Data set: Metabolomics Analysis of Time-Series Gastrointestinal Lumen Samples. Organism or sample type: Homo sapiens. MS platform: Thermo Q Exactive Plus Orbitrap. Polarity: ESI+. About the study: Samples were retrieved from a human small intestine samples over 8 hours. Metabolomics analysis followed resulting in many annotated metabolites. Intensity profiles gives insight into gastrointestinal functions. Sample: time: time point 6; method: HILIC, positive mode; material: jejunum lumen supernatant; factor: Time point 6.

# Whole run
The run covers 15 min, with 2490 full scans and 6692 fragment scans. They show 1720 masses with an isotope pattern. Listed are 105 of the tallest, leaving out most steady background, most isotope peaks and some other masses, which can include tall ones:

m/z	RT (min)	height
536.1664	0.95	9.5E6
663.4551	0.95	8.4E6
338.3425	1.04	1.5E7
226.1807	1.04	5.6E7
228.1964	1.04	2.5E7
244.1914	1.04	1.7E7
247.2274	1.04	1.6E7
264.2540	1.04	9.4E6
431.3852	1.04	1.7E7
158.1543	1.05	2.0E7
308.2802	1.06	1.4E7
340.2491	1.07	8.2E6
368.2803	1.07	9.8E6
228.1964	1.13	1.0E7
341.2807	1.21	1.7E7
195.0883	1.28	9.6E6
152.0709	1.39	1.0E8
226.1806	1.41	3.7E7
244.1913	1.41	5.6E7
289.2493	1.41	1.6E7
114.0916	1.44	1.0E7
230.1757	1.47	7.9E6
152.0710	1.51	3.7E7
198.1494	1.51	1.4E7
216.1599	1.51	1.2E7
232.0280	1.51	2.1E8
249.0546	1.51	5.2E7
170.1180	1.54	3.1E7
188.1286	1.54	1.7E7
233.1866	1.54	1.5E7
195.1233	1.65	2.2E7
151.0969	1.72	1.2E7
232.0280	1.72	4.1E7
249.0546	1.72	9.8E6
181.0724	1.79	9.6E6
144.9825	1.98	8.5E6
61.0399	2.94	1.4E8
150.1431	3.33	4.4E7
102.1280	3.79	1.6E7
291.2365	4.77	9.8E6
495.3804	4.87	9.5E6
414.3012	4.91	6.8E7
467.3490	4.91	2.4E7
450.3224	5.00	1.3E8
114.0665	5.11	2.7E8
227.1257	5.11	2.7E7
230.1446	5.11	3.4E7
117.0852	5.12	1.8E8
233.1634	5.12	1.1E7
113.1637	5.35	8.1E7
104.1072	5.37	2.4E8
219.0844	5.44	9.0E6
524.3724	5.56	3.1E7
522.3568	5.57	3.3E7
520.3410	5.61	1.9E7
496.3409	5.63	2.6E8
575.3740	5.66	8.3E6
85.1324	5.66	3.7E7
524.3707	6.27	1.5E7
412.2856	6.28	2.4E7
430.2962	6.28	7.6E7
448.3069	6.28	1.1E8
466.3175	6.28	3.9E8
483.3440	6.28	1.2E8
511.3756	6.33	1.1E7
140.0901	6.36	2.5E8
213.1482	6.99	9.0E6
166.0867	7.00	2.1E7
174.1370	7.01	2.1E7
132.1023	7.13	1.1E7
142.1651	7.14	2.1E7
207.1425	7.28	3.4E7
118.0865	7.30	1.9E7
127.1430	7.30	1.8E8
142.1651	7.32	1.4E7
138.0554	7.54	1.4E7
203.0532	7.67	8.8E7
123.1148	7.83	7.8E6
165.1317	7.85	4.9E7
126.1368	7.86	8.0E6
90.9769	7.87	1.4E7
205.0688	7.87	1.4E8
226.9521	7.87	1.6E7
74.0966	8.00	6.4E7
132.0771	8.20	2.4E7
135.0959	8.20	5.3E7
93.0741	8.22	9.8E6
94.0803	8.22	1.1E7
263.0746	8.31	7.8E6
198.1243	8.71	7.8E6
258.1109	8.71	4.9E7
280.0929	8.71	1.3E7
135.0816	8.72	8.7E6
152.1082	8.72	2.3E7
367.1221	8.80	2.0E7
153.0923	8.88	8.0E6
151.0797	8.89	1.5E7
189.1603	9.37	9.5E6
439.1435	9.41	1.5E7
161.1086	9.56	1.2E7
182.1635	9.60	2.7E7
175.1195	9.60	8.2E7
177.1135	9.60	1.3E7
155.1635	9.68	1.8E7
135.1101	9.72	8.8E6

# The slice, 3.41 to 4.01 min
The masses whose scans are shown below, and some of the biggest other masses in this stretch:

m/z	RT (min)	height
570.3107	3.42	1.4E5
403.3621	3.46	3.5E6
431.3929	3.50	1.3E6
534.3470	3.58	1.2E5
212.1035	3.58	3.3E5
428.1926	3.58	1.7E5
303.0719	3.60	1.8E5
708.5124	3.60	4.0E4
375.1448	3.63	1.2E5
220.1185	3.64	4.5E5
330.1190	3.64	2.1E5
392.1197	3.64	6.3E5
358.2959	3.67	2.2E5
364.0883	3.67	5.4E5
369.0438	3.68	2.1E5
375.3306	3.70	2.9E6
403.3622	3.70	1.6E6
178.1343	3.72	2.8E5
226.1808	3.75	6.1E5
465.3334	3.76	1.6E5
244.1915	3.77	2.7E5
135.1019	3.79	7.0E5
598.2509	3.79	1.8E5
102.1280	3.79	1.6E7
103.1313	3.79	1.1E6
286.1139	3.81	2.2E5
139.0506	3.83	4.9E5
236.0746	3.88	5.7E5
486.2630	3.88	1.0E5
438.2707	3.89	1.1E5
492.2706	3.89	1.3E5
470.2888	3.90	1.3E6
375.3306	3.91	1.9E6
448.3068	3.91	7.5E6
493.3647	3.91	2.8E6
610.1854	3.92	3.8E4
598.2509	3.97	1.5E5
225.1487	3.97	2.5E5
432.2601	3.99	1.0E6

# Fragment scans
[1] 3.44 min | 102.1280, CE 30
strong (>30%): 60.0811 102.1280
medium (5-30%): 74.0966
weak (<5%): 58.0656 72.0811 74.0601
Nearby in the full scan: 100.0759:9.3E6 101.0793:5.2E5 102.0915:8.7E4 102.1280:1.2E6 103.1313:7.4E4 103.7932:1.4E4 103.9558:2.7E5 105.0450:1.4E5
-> The ion is C6H16N+.
Assigned peaks: m/z 58.0656 C3H8N+ (C3H8 lost) | m/z 60.0811 C3H10N+ (C3H6 lost) | m/z 74.0966 C4H12N+ (C2H4 lost) | m/z 102.1280 precursor

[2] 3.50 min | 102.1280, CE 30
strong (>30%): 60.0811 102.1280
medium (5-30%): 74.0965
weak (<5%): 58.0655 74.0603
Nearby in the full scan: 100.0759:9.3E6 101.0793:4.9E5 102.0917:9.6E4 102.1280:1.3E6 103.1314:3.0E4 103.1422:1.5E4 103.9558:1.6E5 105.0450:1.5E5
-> The ion is C6H16N+. Likely class: Organonitrogen compounds.
Assigned peaks: m/z 58.0655 C3H8N+ (C3H8 lost) | m/z 60.0811 C3H10N+ (C3H6 lost) | m/z 74.0965 C4H12N+ (C2H4 lost) | m/z 102.1280 precursor

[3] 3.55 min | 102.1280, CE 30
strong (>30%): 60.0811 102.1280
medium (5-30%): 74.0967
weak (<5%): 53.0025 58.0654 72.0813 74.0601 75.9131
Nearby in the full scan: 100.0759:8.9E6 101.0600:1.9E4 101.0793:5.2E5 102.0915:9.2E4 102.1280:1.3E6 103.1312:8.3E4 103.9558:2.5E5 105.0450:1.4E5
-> The ion is C6H16N+. Likely class: Organonitrogen compounds.
Assigned peaks: m/z 58.0654 C3H8N+ (C3H8 lost) | m/z 60.0811 C3H10N+ (C3H6 lost) | m/z 74.0967 C4H12N+ (C2H4 lost) | m/z 102.1280 precursor

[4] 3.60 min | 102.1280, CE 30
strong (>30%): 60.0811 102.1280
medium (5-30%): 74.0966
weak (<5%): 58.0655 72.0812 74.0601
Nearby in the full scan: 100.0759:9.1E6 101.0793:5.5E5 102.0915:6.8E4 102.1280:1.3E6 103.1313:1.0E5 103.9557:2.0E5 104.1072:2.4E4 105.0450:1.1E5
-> The ion is C6H16N+. Likely class: Organonitrogen compounds.
Assigned peaks: m/z 58.0655 C3H8N+ (C3H8 lost) | m/z 60.0811 C3H10N+ (C3H6 lost) | m/z 74.0966 C4H12N+ (C2H4 lost) | m/z 102.1280 precursor

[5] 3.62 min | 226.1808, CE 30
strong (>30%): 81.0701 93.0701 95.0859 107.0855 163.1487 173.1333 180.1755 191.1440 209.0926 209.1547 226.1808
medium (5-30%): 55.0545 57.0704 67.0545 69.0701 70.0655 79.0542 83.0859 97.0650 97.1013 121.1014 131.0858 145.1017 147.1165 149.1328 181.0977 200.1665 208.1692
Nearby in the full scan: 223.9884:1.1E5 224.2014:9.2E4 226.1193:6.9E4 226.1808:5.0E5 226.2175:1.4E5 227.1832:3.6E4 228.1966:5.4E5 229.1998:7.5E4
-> The ion is C13H24NO2+.
Assigned peaks: m/z 55.0545 C4H7+ | m/z 57.0704 C4H9+ | m/z 67.0545 C5H7+ | m/z 69.0701 C5H9+ | m/z 70.0655 C4H8N+ | m/z 79.0542 C6H7+ | m/z 81.0701 C6H9+ | m/z 83.0859 C6H11+ | m/z 93.0701 C7H9+ | m/z 95.0859 C7H11+ | m/z 97.0650 C6H9O+ | m/z 97.1013 C7H13+ | m/z 107.0855 C8H11+ | m/z 121.1014 C9H13+ | m/z 131.0858 C10H11+ | m/z 145.1017 C11H13+ | m/z 147.1165 C11H15+ | m/z 149.1328 C11H17+ (C2H7NO2 lost) | m/z 163.1487 C12H19+ (CH5NO2 lost) | m/z 173.1333 C13H17+ (2 H2O + NH3 lost) | m/z 180.1755 C12H22N+ (CH2O2 lost) | m/z 191.1440 C13H19O+ (H2O + NH3 lost) | m/z 208.1692 C13H22NO+ (H2O lost) | m/z 209.1547 C13H21O2+ (NH3 lost) | m/z 226.1808 precursor

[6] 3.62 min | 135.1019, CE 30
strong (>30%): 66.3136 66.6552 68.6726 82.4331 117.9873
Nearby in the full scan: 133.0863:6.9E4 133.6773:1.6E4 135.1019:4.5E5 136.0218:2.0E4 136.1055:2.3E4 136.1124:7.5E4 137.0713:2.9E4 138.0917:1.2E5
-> The ion is C6H15O3+. A better scan would help confirm this. Much of the strong signal is not assigned to this ion.

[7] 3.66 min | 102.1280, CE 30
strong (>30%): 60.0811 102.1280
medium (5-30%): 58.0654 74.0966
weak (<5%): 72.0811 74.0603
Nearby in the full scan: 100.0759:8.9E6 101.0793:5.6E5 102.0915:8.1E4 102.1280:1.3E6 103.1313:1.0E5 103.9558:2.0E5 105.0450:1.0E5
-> The ion is C6H16N+. Likely class: Organonitrogen compounds.
Assigned peaks: m/z 58.0654 C3H8N+ (C3H8 lost) | m/z 60.0811 C3H10N+ (C3H6 lost) | m/z 74.0966 C4H12N+ (C2H4 lost) | m/z 102.1280 precursor

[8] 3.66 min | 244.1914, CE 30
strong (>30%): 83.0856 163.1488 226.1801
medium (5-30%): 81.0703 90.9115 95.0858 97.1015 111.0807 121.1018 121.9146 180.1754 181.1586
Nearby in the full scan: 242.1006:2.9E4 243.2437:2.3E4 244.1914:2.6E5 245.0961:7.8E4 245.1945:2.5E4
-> C13H26NO3+; most likely C13H25NO3 as [M+H]+. No structure assigned. Likely class: Fatty Acyls.
Assigned peaks: m/z 81.0703 C6H9+ | m/z 83.0856 C6H11+ | m/z 95.0858 C7H11+ | m/z 97.1015 C7H13+ | m/z 111.0807 C7H11O+ | m/z 121.1018 C9H13+ | m/z 163.1488 C12H19+ | m/z 180.1754 C12H22N+ (CH2O2 + H2O lost) | m/z 181.1586 C12H21O+ (CH5NO2 lost) | m/z 226.1801 C13H24NO2+ (H2O lost)
Possible structures for C13H25NO3 [M+H]+ (probability): 12-formamidododecanoic acid, O=CNCCCCCCCCCCCC(=O)O: 0.16 | N-Undecanoylglycine, CCCCCCCCCCC(=O)NCC(=O)O: 0.09 | 13-amino-13-oxotridecanoic acid, NC(=O)CCCCCCCCCCCC(=O)O (in silico): 0.03 | something else: 0.72

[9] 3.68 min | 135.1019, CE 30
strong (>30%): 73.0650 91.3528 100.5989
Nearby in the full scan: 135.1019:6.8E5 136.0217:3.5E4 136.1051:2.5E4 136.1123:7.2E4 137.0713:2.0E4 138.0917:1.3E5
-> The ion is C6H15O3+. A better scan would help confirm this. Much of the strong signal is not assigned to this ion.

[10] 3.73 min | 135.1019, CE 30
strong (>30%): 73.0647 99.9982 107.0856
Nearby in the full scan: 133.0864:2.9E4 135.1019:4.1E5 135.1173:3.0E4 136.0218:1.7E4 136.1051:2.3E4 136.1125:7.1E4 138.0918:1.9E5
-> C6H15O3+; most likely C6H14O3 as [M+H]+. No structure assigned. Much of the strong signal is not assigned to this ion.

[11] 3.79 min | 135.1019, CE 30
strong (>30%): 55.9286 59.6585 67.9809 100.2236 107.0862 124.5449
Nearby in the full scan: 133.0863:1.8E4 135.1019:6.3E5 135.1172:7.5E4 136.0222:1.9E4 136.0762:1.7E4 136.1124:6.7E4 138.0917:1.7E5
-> Best ion formula, uncertain: C6H15O3+. Much of the strong signal is not assigned to this ion.

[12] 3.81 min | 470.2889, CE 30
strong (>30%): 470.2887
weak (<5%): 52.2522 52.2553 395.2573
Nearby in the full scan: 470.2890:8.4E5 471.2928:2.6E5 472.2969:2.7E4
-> Best ion formula, uncertain: C26H41NNaO5+. A better scan would help confirm this.

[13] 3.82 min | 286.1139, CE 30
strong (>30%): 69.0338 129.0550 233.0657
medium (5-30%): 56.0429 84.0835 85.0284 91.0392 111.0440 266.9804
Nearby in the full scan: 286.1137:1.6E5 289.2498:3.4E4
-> Best ion formula, uncertain: C9H20NO9+.
Assigned peaks: m/z 69.0338 C4H5O+ | m/z 85.0284 C4H5O2+ | m/z 91.0392 C3H7O3+ | m/z 111.0440 C6H7O2+ | m/z 129.0550 C6H9O3+ | m/z 233.0657 C9H13O7+ (2 H2O + NH3 lost)
Possible structures for C9H16O9 [M+NH4]+ (probability): 2-(beta-mannosyl)-glyceric acid, O=C(O)C(CO)OC1OC(CO)C(O)C(O)C1O: 0.09 | CC(O)C(=O)OC1(O)OC(CO)C(O)C(O)C1O: 0.03 | something else: 0.88

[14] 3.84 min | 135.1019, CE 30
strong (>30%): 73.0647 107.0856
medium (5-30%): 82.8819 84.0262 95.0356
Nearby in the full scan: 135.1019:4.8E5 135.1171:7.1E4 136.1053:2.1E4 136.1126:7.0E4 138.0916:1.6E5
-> C6H15O3+; most likely C6H14O3 as [M+H]+. No structure assigned. Much of the strong signal is not assigned to this ion.

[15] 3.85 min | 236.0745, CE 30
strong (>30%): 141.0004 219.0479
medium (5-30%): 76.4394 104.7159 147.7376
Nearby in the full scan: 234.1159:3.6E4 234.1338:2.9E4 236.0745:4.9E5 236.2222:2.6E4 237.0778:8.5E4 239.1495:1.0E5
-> C12H10O2S, seen as [M+NH4]+; assigned to Diphenylsulfone, O=S(=O)(c1ccccc1)c1ccccc1. Likely class: Benzene and substituted derivatives.
Assigned peaks: m/z 141.0004 C6H5O2S+ (C6H9N lost) | m/z 219.0479 C12H11O2S+ (NH3 lost)
Possible structures for C12H10O2S [M+NH4]+ (probability): Diphenylsulfone, O=S(=O)(c1ccccc1)c1ccccc1: 0.95 | something else: 0.05

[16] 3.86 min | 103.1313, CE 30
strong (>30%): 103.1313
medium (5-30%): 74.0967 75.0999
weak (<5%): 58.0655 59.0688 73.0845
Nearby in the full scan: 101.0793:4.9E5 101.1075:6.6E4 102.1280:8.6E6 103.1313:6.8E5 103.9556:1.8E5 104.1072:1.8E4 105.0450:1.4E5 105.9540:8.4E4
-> The ion is C6H16N+. What was isolated is the M+1 isotope of that ion.

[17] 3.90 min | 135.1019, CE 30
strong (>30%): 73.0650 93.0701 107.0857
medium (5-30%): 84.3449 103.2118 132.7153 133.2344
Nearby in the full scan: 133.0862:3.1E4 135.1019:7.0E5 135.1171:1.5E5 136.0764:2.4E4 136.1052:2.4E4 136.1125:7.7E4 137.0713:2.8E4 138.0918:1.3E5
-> The ion is C6H15O3+. A better scan would help confirm this. Much of the strong signal is not assigned to this ion.

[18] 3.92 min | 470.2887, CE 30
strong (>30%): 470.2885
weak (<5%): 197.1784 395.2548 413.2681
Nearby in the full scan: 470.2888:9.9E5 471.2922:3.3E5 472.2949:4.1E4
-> Best ion formula, uncertain: C26H41NNaO5+. A better scan would help confirm this.
Assigned peaks: m/z 413.2681 C24H38NaO4+ (C2H3NO lost) | m/z 470.2885 precursor
Possible structures for C26H41NO5 [M+Na]+ (probability): CC(CCC(=O)NCC(=O)O)C1CCC2C3C(O)CC4CC(=O)CCC4(C)C3CCC12C (in silico): 0.08 | 7-oxo-glycolithocholate, CC(CCC(=O)NCC(=O)O)C1CCC2C3C(=O)CC4CC(O)CCC4(C)C3CCC12C: 0.05 | CC(CCC(=O)NCC(=O)O)C1CCC2C3CCC4CC(O)CCC4(C)C3CC(=O)C12C (in silico): 0.03 | something else: 0.84

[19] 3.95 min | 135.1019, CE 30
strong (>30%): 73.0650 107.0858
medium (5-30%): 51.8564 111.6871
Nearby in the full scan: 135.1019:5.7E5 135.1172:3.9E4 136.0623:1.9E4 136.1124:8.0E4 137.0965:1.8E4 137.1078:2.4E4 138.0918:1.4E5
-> The ion is C6H15O3+. A better scan would help confirm this. Much of the strong signal is not assigned to this ion.

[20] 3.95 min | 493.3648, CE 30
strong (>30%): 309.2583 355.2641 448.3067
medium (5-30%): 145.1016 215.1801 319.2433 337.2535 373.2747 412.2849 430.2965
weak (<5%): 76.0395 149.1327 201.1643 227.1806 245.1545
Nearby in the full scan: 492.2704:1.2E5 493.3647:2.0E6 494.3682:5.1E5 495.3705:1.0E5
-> C28H49N2O5+; most likely C28H45NO5 as [M+NH4]+. No structure assigned.
Assigned peaks: m/z 145.1016 C11H13+ | m/z 149.1327 C11H17+ | m/z 215.1801 C16H23+ | m/z 373.2747 C24H37O3+ | m/z 412.2849 C26H38NO3+ | m/z 430.2965 C26H40NO4+ | m/z 448.3067 C26H42NO5+ (C2H7N lost)

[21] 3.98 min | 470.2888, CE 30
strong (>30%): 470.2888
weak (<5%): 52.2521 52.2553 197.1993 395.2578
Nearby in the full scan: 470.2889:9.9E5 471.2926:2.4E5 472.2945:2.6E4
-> Best ion formula, uncertain: C26H41NNaO5+. A better scan would help confirm this.

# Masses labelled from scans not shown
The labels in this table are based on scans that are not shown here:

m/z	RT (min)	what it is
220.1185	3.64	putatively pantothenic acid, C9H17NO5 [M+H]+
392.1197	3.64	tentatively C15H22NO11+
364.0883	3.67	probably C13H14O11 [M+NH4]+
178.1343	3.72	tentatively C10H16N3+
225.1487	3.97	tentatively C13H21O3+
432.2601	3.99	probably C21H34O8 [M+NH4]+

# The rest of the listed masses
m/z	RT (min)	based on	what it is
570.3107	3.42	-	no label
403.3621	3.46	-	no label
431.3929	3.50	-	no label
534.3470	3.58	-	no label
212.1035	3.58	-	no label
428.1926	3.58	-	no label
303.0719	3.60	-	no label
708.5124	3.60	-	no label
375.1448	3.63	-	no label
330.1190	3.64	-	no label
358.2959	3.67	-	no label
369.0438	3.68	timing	probably [M+Na]+ of the molecule that gives 364.0883 (C13H14O11)
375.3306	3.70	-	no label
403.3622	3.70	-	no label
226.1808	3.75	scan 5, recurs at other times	C13H24NO2+ (perhaps background, or a peak's tail)
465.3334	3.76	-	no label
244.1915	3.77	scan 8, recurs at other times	probably C13H25NO3 [M+H]+ (perhaps background, or a peak's tail)
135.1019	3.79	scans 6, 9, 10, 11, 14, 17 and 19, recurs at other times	probably C6H14O3 [M+H]+ (the spectrum may be mixed) (perhaps background, or a peak's tail)
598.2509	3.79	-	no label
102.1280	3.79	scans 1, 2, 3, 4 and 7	C6H16N+
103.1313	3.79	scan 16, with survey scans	probably an isotope peak of 102.1280
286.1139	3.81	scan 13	tentatively C9H20NO9+
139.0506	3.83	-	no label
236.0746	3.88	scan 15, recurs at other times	Diphenylsulfone, C12H10O2S [M+NH4]+, usually a lab contaminant (perhaps background, or a peak's tail)
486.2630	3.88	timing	probably [M+K]+ of the molecule that gives 470.2888 (tentatively C26H41NO5)
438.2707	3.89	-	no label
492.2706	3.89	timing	probably [M+2Na-H]+ of the molecule that gives 470.2888 (tentatively C26H41NO5)
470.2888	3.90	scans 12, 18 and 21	tentatively C26H41NNaO5+, which with 448.3068, 486.2630 and 492.2706 fits [M+Na]+ of C26H41NO5
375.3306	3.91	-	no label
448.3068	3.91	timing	probably [M+H]+ of the molecule that gives 470.2888 (tentatively C26H41NO5)
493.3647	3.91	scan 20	probably C28H45NO5 [M+NH4]+
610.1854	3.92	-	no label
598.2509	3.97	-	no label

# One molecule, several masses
- At 3.67 min, 2 masses probably come from one molecule, C13H14O11: 364.0883 [M+NH4]+ and 369.0438 [M+Na]+.
- At 3.90 min, 4 masses probably come from one molecule, C26H41NO5: 470.2888 [M+Na]+, 448.3068 [M+H]+, 486.2630 [M+K]+ and 492.2706 [M+2Na-H]+.